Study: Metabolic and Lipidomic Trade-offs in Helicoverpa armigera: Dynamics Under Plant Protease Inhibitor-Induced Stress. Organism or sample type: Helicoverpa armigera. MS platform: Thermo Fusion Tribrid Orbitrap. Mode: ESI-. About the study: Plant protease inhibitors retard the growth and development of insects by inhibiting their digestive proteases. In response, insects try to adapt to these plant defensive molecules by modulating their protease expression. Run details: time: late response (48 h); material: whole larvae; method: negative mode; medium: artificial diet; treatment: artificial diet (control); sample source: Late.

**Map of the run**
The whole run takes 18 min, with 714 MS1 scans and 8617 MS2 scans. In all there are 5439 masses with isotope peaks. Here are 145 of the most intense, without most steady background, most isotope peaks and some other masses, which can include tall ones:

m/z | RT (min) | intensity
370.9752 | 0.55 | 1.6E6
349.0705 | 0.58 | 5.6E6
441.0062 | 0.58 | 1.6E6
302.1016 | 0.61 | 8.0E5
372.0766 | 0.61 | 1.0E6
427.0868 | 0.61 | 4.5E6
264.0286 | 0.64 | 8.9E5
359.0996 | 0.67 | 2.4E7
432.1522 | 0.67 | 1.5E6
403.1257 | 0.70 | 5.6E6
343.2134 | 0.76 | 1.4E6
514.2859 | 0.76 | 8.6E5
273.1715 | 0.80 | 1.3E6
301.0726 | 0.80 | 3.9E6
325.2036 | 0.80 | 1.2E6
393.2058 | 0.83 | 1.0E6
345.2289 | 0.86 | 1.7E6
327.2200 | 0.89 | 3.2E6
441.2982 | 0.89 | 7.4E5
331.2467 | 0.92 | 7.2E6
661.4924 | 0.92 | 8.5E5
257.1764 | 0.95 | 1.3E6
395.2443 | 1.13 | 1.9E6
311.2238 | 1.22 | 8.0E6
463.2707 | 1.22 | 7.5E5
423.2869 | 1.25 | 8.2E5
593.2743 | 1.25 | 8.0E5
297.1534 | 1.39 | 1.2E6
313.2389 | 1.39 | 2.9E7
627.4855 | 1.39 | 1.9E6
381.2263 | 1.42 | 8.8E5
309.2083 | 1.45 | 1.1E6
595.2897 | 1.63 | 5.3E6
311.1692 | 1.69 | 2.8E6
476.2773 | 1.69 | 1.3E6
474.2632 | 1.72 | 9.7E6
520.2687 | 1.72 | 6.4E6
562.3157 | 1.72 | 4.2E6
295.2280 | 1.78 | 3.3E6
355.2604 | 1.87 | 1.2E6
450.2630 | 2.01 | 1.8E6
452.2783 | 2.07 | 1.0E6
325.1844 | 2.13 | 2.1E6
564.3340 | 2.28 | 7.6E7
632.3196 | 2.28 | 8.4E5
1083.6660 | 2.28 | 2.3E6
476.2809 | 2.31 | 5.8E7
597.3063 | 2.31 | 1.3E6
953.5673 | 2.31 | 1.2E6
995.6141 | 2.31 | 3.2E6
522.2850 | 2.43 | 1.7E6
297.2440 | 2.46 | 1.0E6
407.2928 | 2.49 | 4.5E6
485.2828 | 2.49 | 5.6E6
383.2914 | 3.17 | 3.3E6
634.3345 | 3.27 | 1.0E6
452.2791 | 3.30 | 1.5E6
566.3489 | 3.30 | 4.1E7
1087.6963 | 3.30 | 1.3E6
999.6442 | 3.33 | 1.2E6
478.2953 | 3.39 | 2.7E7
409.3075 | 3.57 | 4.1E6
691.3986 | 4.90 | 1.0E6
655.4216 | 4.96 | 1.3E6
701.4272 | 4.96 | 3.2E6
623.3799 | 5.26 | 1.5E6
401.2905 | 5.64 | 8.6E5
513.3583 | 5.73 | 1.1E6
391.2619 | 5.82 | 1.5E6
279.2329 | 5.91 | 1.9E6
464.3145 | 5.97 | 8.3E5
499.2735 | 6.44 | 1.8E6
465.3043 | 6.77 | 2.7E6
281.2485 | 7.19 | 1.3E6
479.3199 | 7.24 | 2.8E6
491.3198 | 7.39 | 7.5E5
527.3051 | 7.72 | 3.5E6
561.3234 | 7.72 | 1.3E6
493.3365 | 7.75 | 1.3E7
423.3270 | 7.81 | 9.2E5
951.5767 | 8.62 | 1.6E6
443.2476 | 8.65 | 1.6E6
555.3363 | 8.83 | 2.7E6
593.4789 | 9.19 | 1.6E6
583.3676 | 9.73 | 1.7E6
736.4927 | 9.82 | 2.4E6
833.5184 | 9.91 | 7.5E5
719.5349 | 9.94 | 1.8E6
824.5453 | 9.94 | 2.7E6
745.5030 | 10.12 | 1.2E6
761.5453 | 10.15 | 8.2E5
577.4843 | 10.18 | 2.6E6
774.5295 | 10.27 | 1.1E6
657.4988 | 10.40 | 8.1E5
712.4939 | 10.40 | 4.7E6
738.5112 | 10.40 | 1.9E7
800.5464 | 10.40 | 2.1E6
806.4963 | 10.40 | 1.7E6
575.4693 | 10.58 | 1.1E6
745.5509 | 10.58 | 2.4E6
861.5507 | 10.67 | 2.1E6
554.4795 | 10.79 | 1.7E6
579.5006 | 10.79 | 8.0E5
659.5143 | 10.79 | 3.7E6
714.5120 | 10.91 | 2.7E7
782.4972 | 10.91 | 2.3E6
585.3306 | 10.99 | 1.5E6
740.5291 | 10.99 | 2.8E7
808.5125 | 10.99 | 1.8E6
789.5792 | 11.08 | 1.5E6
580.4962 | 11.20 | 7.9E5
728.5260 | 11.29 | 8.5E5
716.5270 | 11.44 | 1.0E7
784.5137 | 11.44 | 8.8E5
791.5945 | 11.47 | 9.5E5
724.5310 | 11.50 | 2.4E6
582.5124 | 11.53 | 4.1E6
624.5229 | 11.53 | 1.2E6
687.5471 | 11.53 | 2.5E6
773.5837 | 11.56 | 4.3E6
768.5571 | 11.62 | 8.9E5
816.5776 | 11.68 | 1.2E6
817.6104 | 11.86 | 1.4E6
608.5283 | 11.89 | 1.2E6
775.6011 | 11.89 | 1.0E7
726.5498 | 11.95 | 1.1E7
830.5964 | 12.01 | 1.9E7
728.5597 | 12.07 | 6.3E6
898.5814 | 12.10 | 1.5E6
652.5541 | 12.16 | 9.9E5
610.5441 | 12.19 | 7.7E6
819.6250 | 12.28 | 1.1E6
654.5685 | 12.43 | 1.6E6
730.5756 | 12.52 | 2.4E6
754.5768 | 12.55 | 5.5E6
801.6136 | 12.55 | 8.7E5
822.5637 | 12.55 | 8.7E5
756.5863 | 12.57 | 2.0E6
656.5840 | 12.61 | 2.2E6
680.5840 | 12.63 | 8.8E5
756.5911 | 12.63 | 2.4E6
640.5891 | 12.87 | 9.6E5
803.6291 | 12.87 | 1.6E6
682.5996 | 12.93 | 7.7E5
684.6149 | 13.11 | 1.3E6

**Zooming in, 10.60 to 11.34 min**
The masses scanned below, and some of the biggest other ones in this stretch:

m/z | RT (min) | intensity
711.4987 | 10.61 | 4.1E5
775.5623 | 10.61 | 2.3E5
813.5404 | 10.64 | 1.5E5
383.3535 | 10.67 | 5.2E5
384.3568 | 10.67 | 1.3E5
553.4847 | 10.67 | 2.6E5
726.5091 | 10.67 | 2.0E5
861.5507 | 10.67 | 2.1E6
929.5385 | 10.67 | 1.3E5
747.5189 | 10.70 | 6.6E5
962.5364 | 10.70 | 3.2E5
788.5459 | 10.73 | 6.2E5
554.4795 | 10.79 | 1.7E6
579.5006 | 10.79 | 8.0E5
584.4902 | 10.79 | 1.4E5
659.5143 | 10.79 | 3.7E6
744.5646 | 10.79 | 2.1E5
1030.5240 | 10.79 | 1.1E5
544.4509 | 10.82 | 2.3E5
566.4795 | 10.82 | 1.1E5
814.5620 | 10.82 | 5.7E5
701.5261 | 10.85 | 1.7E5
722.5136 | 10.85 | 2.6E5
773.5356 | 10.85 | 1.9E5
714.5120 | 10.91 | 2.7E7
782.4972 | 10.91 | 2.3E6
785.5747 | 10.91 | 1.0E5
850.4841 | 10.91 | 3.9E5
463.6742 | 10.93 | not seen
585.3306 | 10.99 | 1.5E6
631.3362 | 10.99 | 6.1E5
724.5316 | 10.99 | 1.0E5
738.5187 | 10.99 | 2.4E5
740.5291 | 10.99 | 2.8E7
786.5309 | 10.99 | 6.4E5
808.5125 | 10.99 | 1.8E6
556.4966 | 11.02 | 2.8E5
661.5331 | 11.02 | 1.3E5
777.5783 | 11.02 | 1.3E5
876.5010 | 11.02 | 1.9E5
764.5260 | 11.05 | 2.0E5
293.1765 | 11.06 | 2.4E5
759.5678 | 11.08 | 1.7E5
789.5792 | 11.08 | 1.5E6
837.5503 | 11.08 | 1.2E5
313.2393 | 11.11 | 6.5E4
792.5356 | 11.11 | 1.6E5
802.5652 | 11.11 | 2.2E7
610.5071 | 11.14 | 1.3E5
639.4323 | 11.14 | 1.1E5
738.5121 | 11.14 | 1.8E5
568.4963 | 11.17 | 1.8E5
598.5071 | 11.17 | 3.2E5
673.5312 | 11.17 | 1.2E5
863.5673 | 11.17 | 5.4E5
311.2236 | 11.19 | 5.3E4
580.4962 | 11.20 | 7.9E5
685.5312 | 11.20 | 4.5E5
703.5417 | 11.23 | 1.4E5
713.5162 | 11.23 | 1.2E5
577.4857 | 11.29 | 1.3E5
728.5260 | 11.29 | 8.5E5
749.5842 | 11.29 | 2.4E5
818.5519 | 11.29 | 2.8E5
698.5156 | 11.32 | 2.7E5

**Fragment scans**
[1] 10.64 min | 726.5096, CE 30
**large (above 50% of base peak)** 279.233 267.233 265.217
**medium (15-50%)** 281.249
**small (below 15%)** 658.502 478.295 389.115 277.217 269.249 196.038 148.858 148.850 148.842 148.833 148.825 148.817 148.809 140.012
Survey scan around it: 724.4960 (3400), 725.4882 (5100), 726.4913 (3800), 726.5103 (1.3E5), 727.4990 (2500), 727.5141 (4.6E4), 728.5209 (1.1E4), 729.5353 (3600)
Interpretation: [M-H]- of PE 35:3, C40H74NO8P (rule-based lipid annotation).
Peak assignments: 281.249 C18H33O2-; 279.233 C18H31O2-; 277.217 C18H29O2-; 269.249 C17H33O2-; 267.233 C17H31O2-; 265.217 C17H29O2-; 140.012 C2H7NO4P-

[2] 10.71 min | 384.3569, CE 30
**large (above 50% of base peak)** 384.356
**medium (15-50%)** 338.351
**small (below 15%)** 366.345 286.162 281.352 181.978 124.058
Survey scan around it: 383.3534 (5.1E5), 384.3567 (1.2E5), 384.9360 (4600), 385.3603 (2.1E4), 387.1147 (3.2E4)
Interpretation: Composition C24H47O3-; not identified further. The selected precursor is its M+1 isotope peak.

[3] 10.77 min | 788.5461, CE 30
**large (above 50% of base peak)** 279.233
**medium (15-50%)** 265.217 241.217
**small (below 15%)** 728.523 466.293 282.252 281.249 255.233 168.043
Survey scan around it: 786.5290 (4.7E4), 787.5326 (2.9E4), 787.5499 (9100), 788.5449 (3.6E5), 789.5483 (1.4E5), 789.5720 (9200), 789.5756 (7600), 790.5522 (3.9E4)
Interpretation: Fragments are those of a phosphatidylcholine. Mass fits PC 15:0_18:2, C41H78NO8P, as [M+HCOO]-. Chain lengths come from the fragments; sn-positions and double-bond positions are open.
Peak assignments: 728.523 C40H75NO8P-; 466.293 C22H45NO7P-; 281.249 C18H33O2-; 279.233 C18H31O2-; 265.217 C17H29O2-; 255.233 C16H31O2-; 241.217 C15H29O2-

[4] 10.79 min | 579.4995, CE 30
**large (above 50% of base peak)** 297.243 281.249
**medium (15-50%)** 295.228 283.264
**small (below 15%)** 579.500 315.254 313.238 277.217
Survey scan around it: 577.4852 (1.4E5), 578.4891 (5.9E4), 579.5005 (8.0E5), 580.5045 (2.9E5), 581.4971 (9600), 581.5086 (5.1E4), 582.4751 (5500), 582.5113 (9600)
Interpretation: Composition C36H67O5-; not identified further.
Peak assignments: 579.500 C36H67O5- (precursor); 315.254 C18H35O4-; 297.243 C18H33O3-; 295.228 C18H31O3-; 283.264 C18H35O2-; 281.249 C18H33O2-

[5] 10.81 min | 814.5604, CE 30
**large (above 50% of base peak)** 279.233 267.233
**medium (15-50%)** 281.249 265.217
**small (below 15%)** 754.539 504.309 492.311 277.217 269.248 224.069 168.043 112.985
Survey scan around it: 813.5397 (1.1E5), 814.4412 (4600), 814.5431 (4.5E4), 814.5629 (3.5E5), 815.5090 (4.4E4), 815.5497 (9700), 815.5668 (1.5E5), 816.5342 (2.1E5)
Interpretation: Level 3: PC 17:1_18:2 | C43H80NO8P | [M+HCOO]-.
Peak assignments: 754.539 C42H77NO8P-; 492.311 C24H47NO7P-; 281.249 C18H33O2-; 279.233 C18H31O2-; 277.217 C18H29O2-; 267.233 C17H31O2-; 265.217 C17H29O2-; 224.069 C7H15NO5P-

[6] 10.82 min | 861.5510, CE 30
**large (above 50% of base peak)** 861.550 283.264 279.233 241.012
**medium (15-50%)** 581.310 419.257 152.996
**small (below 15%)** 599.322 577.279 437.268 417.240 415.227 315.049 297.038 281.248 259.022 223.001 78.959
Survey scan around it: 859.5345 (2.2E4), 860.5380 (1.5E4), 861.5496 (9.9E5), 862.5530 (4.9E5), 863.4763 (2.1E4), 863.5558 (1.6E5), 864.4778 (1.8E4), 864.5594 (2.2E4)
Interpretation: Fragments are those of a phosphatidylinositol. Mass fits PI 18:0_18:2, C45H83O13P, as [M-H]-.
Peak assignments: 861.550 C45H82O13P- (precursor); 599.322 C27H52O12P-; 581.310 C27H50O11P-; 577.279 C27H46O11P-; 315.049 C9H16O10P-; 297.038 C9H14O9P-; 283.264 C18H35O2-; 281.248 C18H33O2-; 279.233 C18H31O2-; 259.022 C6H12O9P-; 241.012 C6H10O8P-; 223.001 C6H8O7P-; 152.996 C3H6O5P-; 78.959 O3P-

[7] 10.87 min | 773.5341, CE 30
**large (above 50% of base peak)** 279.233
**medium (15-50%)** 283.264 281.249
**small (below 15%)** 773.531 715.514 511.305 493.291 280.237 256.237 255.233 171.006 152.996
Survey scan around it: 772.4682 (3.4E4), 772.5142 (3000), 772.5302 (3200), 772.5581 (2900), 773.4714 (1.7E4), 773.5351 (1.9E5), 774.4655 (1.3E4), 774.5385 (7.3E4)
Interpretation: Lipid: PG 36:2 (C42H79O10P, [M-H]-). Only the total of carbons and double bonds is known.
Peak assignments: 773.531 C42H78O10P- (precursor); 283.264 C18H35O2-; 281.249 C18H33O2-; 279.233 C18H31O2-; 152.996 C3H6O5P-

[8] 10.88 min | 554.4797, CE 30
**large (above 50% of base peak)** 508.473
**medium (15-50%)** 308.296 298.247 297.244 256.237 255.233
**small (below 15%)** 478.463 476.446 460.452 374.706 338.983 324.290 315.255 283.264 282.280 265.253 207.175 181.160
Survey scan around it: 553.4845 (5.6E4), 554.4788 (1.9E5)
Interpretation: Composition C33H64NO5-; not identified further.
Peak assignments: 508.473 C32H62NO3-; 478.463 C31H60NO2-; 476.446 C31H58NO2-; 460.452 C31H58NO-; 324.290 C20H38NO2-; 308.296 C20H38NO-; 297.244 C18H33O3-; 283.264 C18H35O2-; 282.280 C18H36NO-; 265.253 C18H33O-; 255.233 C16H31O2-; 207.175 C14H23O-; 181.160 C12H21O-

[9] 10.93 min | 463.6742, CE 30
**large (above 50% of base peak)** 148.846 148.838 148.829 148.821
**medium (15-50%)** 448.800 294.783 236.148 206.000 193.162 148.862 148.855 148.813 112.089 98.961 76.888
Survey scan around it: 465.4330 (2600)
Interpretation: Likely inorganic or metal-containing ion.

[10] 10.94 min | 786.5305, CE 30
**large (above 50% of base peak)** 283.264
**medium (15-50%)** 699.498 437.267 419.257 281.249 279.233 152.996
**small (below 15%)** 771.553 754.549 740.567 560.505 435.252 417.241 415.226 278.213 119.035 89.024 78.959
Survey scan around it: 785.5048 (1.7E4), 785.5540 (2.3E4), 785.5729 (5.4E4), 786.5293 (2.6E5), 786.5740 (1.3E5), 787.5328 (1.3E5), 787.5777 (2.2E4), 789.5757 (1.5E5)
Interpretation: PS 36:2, C42H78NO10P, [M-H]-; phosphatidylserine by its class-specific fragments.
Peak assignments: 699.498 C39H72O8P-; 560.505 C36H66NO3-; 437.267 C21H42O7P-; 435.252 C21H40O7P-; 283.264 C18H35O2-; 281.249 C18H33O2-; 279.233 C18H31O2-; 278.213 C17H28NO2-; 152.996 C3H6O5P-; 78.959 O3P-

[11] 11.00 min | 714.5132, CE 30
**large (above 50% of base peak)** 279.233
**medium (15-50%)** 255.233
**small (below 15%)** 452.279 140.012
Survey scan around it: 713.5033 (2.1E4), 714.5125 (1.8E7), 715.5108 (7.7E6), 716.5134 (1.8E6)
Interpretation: phosphatidylethanolamine; PE 16:0_18:2; C39H74NO8P; [M-H]-.
Peak assignments: 279.233 C18H31O2-; 255.233 C16H31O2-

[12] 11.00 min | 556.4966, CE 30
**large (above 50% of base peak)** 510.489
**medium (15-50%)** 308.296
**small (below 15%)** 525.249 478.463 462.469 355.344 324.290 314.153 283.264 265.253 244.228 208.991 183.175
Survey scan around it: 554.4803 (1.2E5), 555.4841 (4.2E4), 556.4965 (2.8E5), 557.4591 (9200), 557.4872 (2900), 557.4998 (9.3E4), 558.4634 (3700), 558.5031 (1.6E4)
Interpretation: Composition C33H66NO5-; not identified further.
Peak assignments: 510.489 C32H64NO3-; 478.463 C31H60NO2-; 462.469 C31H60NO-; 324.290 C20H38NO2-; 308.296 C20H38NO-; 283.264 C18H35O2-; 265.253 C18H33O-

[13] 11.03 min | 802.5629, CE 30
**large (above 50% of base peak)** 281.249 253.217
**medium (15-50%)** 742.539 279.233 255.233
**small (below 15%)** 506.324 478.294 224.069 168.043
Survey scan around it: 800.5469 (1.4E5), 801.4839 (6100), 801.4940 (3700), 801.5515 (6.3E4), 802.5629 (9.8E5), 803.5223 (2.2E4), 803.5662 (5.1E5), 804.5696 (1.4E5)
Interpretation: The fragments point to phosphatidylcholine: PC 16:1_18:1, C42H80NO8P, [M+HCOO]-.
Peak assignments: 742.539 C41H77NO8P-; 281.249 C18H33O2-; 279.233 C18H31O2-; 255.233 C16H31O2-; 253.217 C16H29O2-

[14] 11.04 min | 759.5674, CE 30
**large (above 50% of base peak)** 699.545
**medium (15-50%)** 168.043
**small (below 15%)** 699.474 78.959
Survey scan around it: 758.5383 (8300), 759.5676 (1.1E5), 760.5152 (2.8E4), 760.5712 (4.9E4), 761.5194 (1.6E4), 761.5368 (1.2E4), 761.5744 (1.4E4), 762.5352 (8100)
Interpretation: Level 3: SM 35:2;O2 | C40H79N2O6P | [M+HCOO]-.
Peak assignments: 699.545 C39H76N2O6P-; 168.043 C4H11NO4P-; 78.959 O3P-

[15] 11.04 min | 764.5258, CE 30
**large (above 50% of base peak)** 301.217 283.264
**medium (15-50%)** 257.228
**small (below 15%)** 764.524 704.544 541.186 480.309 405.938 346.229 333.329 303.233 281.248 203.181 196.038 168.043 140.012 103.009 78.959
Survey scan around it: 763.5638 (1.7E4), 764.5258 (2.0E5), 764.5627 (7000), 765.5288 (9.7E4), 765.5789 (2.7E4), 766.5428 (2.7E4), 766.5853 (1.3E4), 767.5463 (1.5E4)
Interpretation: The fragments point to phosphatidylethanolamine: PE 18:0_20:5, C43H76NO8P, [M-H]-.
Peak assignments: 764.524 C43H75NO8P- (precursor); 480.309 C23H47NO7P-; 301.217 C20H29O2-; 283.264 C18H35O2-; 257.228 C19H29-; 203.181 C15H23-; 196.038 C5H11NO5P-; 140.012 C2H7NO4P-

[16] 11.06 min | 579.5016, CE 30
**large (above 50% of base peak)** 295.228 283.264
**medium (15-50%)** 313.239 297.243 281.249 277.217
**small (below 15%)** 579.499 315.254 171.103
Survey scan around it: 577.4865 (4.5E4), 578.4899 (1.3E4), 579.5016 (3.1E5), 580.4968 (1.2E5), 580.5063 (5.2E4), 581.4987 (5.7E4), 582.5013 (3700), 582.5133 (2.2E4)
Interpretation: Tentative composition C36H67O5-.
Peak assignments: 579.499 C36H67O5- (precursor); 315.254 C18H35O4-; 313.239 C18H33O4-; 297.243 C18H33O3-; 295.228 C18H31O3-; 283.264 C18H35O2-; 281.249 C18H33O2-; 277.217 C18H29O2-; 171.103 C9H15O3-

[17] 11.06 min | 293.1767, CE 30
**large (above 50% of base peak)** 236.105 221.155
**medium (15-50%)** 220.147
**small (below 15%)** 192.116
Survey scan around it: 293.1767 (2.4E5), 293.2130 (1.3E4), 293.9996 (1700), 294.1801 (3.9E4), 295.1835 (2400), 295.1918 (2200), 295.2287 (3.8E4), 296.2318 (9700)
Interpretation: Candidate ion formulas, none certain: C17H25O4-, score 0.89. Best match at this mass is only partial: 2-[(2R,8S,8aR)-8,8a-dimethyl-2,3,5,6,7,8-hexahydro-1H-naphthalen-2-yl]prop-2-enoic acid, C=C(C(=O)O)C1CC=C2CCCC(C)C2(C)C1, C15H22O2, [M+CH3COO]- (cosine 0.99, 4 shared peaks).

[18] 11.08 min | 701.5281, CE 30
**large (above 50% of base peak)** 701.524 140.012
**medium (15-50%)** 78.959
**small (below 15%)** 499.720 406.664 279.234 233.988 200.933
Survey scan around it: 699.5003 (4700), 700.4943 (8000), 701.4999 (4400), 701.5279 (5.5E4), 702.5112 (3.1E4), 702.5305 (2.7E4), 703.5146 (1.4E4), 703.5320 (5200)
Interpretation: Candidate ion formulas, none certain: C43H74O5P-, score 0.11. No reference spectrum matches.

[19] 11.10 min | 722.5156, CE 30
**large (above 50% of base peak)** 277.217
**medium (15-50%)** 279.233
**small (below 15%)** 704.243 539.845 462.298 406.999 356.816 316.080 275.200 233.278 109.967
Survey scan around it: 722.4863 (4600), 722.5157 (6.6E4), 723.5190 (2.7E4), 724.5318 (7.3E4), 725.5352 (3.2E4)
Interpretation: Probably PE O-36:5, C41H74NO7P, as [M-H]-.
Peak assignments: 462.298 C23H45NO6P-; 279.233 C18H31O2-; 277.217 C18H29O2-

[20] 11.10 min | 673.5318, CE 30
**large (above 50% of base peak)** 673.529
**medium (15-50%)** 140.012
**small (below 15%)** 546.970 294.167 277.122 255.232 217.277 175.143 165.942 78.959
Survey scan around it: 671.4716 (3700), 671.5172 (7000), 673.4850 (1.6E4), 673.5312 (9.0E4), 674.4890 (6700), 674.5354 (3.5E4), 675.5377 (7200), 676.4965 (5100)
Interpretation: Tentative composition C37H74N2O6P-. A better scan would help confirm this.
Peak assignments: 673.529 C37H74N2O6P- (precursor); 255.232 C16H31O2-; 140.012 C2H7NO4P-; 78.959 O3P-

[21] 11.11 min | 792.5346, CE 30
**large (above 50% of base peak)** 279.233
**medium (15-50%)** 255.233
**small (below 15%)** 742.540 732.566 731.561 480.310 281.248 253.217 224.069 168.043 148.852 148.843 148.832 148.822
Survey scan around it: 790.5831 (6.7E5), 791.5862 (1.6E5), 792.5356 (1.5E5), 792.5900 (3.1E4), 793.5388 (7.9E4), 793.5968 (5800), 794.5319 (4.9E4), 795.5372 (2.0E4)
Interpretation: Appears at about the same time as scan 13, and the two masses fit one molecule, C42H80NO8P, as [M+HCOO]- there and [M+Cl]- here. A weak lead: PC 34:2, C42H80NO8P, [M+Cl]-.
Peak assignments: 281.248 C18H33O2-; 279.233 C18H31O2-; 255.233 C16H31O2-; 253.217 C16H29O2-

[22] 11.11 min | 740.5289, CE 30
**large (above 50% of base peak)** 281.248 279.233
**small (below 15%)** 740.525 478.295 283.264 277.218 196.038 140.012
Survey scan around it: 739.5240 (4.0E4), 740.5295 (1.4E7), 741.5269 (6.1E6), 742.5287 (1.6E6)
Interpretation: PE 18:1_18:2, C41H76NO8P, [M-H]-; phosphatidylethanolamine by its class-specific fragments. Double-bond positions are not determined.
Peak assignments: 740.525 C41H75NO8P- (precursor); 283.264 C18H35O2-; 281.248 C18H33O2-; 279.233 C18H31O2-; 277.218 C18H29O2-

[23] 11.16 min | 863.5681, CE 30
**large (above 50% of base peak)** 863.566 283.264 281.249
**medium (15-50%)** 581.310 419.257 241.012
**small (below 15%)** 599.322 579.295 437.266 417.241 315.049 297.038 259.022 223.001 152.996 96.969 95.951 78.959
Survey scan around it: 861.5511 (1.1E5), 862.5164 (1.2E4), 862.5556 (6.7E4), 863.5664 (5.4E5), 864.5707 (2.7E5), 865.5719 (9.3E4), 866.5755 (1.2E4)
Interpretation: Level 3: PI 18:0_18:1 | C45H85O13P | [M-H]-.
Peak assignments: 863.566 C45H84O13P- (precursor); 599.322 C27H52O12P-; 581.310 C27H50O11P-; 579.295 C27H48O11P-; 297.038 C9H14O9P-; 283.264 C18H35O2-; 281.249 C18H33O2-; 241.012 C6H10O8P-; 223.001 C6H8O7P-; 152.996 C3H6O5P-; 78.959 O3P-

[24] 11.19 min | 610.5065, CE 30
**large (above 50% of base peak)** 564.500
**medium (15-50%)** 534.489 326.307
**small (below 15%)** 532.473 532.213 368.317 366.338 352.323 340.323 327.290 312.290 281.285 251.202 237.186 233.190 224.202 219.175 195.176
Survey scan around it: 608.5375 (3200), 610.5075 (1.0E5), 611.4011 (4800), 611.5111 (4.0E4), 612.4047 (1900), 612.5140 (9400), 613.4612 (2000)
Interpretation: Composition C36H68NO6-; not identified further.
Peak assignments: 564.500 C35H66NO4-; 534.489 C34H64NO3-; 352.323 C22H42NO2-; 340.323 C21H42NO2-; 326.307 C20H40NO2-; 281.285 C19H37O-; 224.202 C14H26NO-; 219.175 C15H23O-

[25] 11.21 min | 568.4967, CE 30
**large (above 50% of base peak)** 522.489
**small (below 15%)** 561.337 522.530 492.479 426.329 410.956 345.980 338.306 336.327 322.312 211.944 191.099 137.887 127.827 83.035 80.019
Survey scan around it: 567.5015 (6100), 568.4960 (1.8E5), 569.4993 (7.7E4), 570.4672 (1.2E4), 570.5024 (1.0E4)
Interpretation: Composition C34H66NO5-; not identified further. A better scan would help confirm this.
Peak assignments: 522.489 C33H64NO3-; 492.479 C32H62NO2-; 338.306 C21H40NO2-; 336.327 C22H42NO-; 322.312 C21H40NO-

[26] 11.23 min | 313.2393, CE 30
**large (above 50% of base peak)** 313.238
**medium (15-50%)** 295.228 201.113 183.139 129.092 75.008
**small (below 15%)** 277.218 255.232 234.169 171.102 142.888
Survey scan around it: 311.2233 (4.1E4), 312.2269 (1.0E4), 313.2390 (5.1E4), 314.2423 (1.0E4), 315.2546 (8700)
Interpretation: Composition C18H33O4-; not identified further. May be an in-source fragment.
Peak assignments: 313.238 C18H33O4- (precursor); 295.228 C18H31O3-; 277.218 C18H29O2-; 255.232 C16H31O2-; 201.113 C10H17O4-; 183.139 C11H19O2-; 171.102 C9H15O3-; 129.092 C7H13O2-; 75.008 C2H3O3-

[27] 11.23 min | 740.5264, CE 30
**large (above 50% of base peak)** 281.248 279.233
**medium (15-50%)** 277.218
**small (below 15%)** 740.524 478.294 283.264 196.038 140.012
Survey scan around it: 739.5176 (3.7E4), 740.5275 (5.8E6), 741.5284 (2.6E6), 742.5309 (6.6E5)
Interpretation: [M-H]- of PE 18:1_18:2, C41H76NO8P (rule-based lipid annotation).
Peak assignments: 740.524 C41H75NO8P- (precursor); 283.264 C18H35O2-; 281.248 C18H33O2-; 279.233 C18H31O2-; 277.218 C18H29O2-

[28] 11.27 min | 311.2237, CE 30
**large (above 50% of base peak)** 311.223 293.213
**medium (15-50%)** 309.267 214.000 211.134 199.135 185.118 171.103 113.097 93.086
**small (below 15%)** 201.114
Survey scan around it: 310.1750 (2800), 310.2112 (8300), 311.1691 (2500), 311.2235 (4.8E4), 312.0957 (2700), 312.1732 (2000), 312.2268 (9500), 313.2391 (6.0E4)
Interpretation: Composition C18H31O4-; not identified further. May be an in-source fragment.
Peak assignments: 311.223 C18H31O4- (precursor); 293.213 C18H29O3-; 211.134 C12H19O3-; 201.114 C10H17O4-; 199.135 C11H19O3-; 185.118 C10H17O3-; 171.103 C9H15O3-; 113.097 C7H13O-

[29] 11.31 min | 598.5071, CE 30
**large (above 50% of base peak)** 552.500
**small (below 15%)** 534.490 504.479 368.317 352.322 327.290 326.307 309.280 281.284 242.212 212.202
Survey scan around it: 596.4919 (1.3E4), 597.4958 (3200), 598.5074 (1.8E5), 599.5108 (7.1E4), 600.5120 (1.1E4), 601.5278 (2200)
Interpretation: Composition C35H68NO6-; not identified further.
Peak assignments: 552.500 C34H66NO4-; 504.479 C33H62NO2-; 368.317 C22H42NO3-; 352.322 C22H42NO2-; 327.290 C20H39O3-; 281.284 C19H37O-; 212.202 C13H26NO-

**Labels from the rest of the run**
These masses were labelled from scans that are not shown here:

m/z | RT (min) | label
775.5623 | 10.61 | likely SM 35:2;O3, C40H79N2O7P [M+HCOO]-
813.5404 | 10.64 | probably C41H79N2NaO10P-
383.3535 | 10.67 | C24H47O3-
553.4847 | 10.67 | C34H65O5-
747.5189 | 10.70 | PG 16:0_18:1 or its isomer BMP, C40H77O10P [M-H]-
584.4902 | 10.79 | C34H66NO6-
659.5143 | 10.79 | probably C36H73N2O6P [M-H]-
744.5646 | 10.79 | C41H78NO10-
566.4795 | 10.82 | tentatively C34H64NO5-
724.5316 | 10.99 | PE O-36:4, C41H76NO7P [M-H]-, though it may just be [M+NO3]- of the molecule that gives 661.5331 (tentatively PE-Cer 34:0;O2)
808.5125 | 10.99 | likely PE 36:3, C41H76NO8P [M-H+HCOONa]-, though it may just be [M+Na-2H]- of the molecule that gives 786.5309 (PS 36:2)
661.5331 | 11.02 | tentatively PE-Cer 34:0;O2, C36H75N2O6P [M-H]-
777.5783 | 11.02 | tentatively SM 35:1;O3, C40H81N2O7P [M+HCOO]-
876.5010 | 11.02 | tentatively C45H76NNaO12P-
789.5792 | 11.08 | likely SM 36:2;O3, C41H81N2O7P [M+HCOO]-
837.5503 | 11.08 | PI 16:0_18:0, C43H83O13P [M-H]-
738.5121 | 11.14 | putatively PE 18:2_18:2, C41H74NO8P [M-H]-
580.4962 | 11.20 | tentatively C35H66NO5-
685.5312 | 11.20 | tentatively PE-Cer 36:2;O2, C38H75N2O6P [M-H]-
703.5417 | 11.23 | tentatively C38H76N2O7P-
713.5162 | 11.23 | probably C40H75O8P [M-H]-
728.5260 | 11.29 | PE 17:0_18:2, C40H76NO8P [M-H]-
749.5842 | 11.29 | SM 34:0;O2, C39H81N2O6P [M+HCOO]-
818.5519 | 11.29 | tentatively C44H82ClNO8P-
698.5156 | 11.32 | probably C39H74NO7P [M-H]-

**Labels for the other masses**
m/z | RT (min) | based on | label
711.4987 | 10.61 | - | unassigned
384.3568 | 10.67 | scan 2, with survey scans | probably an isotope peak of 383.3535
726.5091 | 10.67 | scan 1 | PE 35:3, C40H74NO8P [M-H]-
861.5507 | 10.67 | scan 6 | PI 18:0_18:2, C45H83O13P [M-H]-
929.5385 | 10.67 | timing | probably [M-H+HCOONa]- of the molecule that gives 861.5507 (PI 18:0_18:2)
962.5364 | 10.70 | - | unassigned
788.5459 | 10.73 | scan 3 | PC 15:0_18:2, C41H78NO8P [M+HCOO]-
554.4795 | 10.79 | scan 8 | C33H64NO5-
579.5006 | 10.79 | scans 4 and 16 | C36H67O5-
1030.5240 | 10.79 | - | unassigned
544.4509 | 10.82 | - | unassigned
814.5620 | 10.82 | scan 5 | PC 17:1_18:2, C43H80NO8P [M+HCOO]-
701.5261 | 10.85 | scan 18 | unassigned
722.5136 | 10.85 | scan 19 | likely PE O-36:5, C41H74NO7P [M-H]-
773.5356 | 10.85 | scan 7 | PG 36:2 or its isomer BMP, C42H79O10P [M-H]-
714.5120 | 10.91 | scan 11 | PE 16:0_18:2, C39H74NO8P [M-H]-
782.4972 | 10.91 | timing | probably [M-H+HCOONa]- of the molecule that gives 714.5120 (PE 16:0_18:2)
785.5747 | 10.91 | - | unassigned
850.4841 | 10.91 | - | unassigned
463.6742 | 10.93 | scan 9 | probably an inorganic or metal-containing ion (not in the survey scan, so doubtful)
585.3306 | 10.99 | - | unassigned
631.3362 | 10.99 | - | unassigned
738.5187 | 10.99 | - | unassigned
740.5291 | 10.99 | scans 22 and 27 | PE 18:1_18:2, C41H76NO8P [M-H]-
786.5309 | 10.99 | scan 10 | PS 36:2, C42H78NO10P [M-H]-
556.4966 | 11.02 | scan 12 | C33H66NO5-
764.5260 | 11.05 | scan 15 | PE 18:0_20:5, C43H76NO8P [M-H]-
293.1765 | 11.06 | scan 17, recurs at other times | unassigned (perhaps background, or a peak's tail)
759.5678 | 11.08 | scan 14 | SM 35:2;O2, C40H79N2O6P [M+HCOO]-
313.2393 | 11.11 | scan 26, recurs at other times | C18H33O4- (perhaps background, or a peak's tail)
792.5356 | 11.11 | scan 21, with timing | probably [M+Cl]- of the molecule that gives 802.5652 (PC 16:1_18:1)
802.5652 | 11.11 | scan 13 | PC 16:1_18:1, C42H80NO8P [M+HCOO]-
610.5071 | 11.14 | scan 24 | C36H68NO6-
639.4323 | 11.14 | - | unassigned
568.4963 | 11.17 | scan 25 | probably C34H66NO5-
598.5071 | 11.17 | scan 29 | C35H68NO6-
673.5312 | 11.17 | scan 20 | tentatively C37H74N2O6P-
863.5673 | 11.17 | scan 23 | PI 18:0_18:1, C45H85O13P [M-H]-
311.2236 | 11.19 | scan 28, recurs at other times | C18H31O4- (perhaps background, or a peak's tail)
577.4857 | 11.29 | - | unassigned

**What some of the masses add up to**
- At 10.67 min, 2 masses probably come from one molecule, PI 18:0_18:2 (C45H83O13P): 861.5507 [M-H]- and 929.5385 [M-H+HCOONa]-.
- At 10.91 min, 2 masses probably come from one molecule, PE 16:0_18:2 (C39H74NO8P): 714.5120 [M-H]- and 782.4972 [M-H+HCOONa]-.
- At 11.11 min, 2 masses probably come from one molecule, PC 16:1_18:1 (C42H80NO8P): 802.5652 [M+HCOO]- and 792.5356 [M+Cl]-.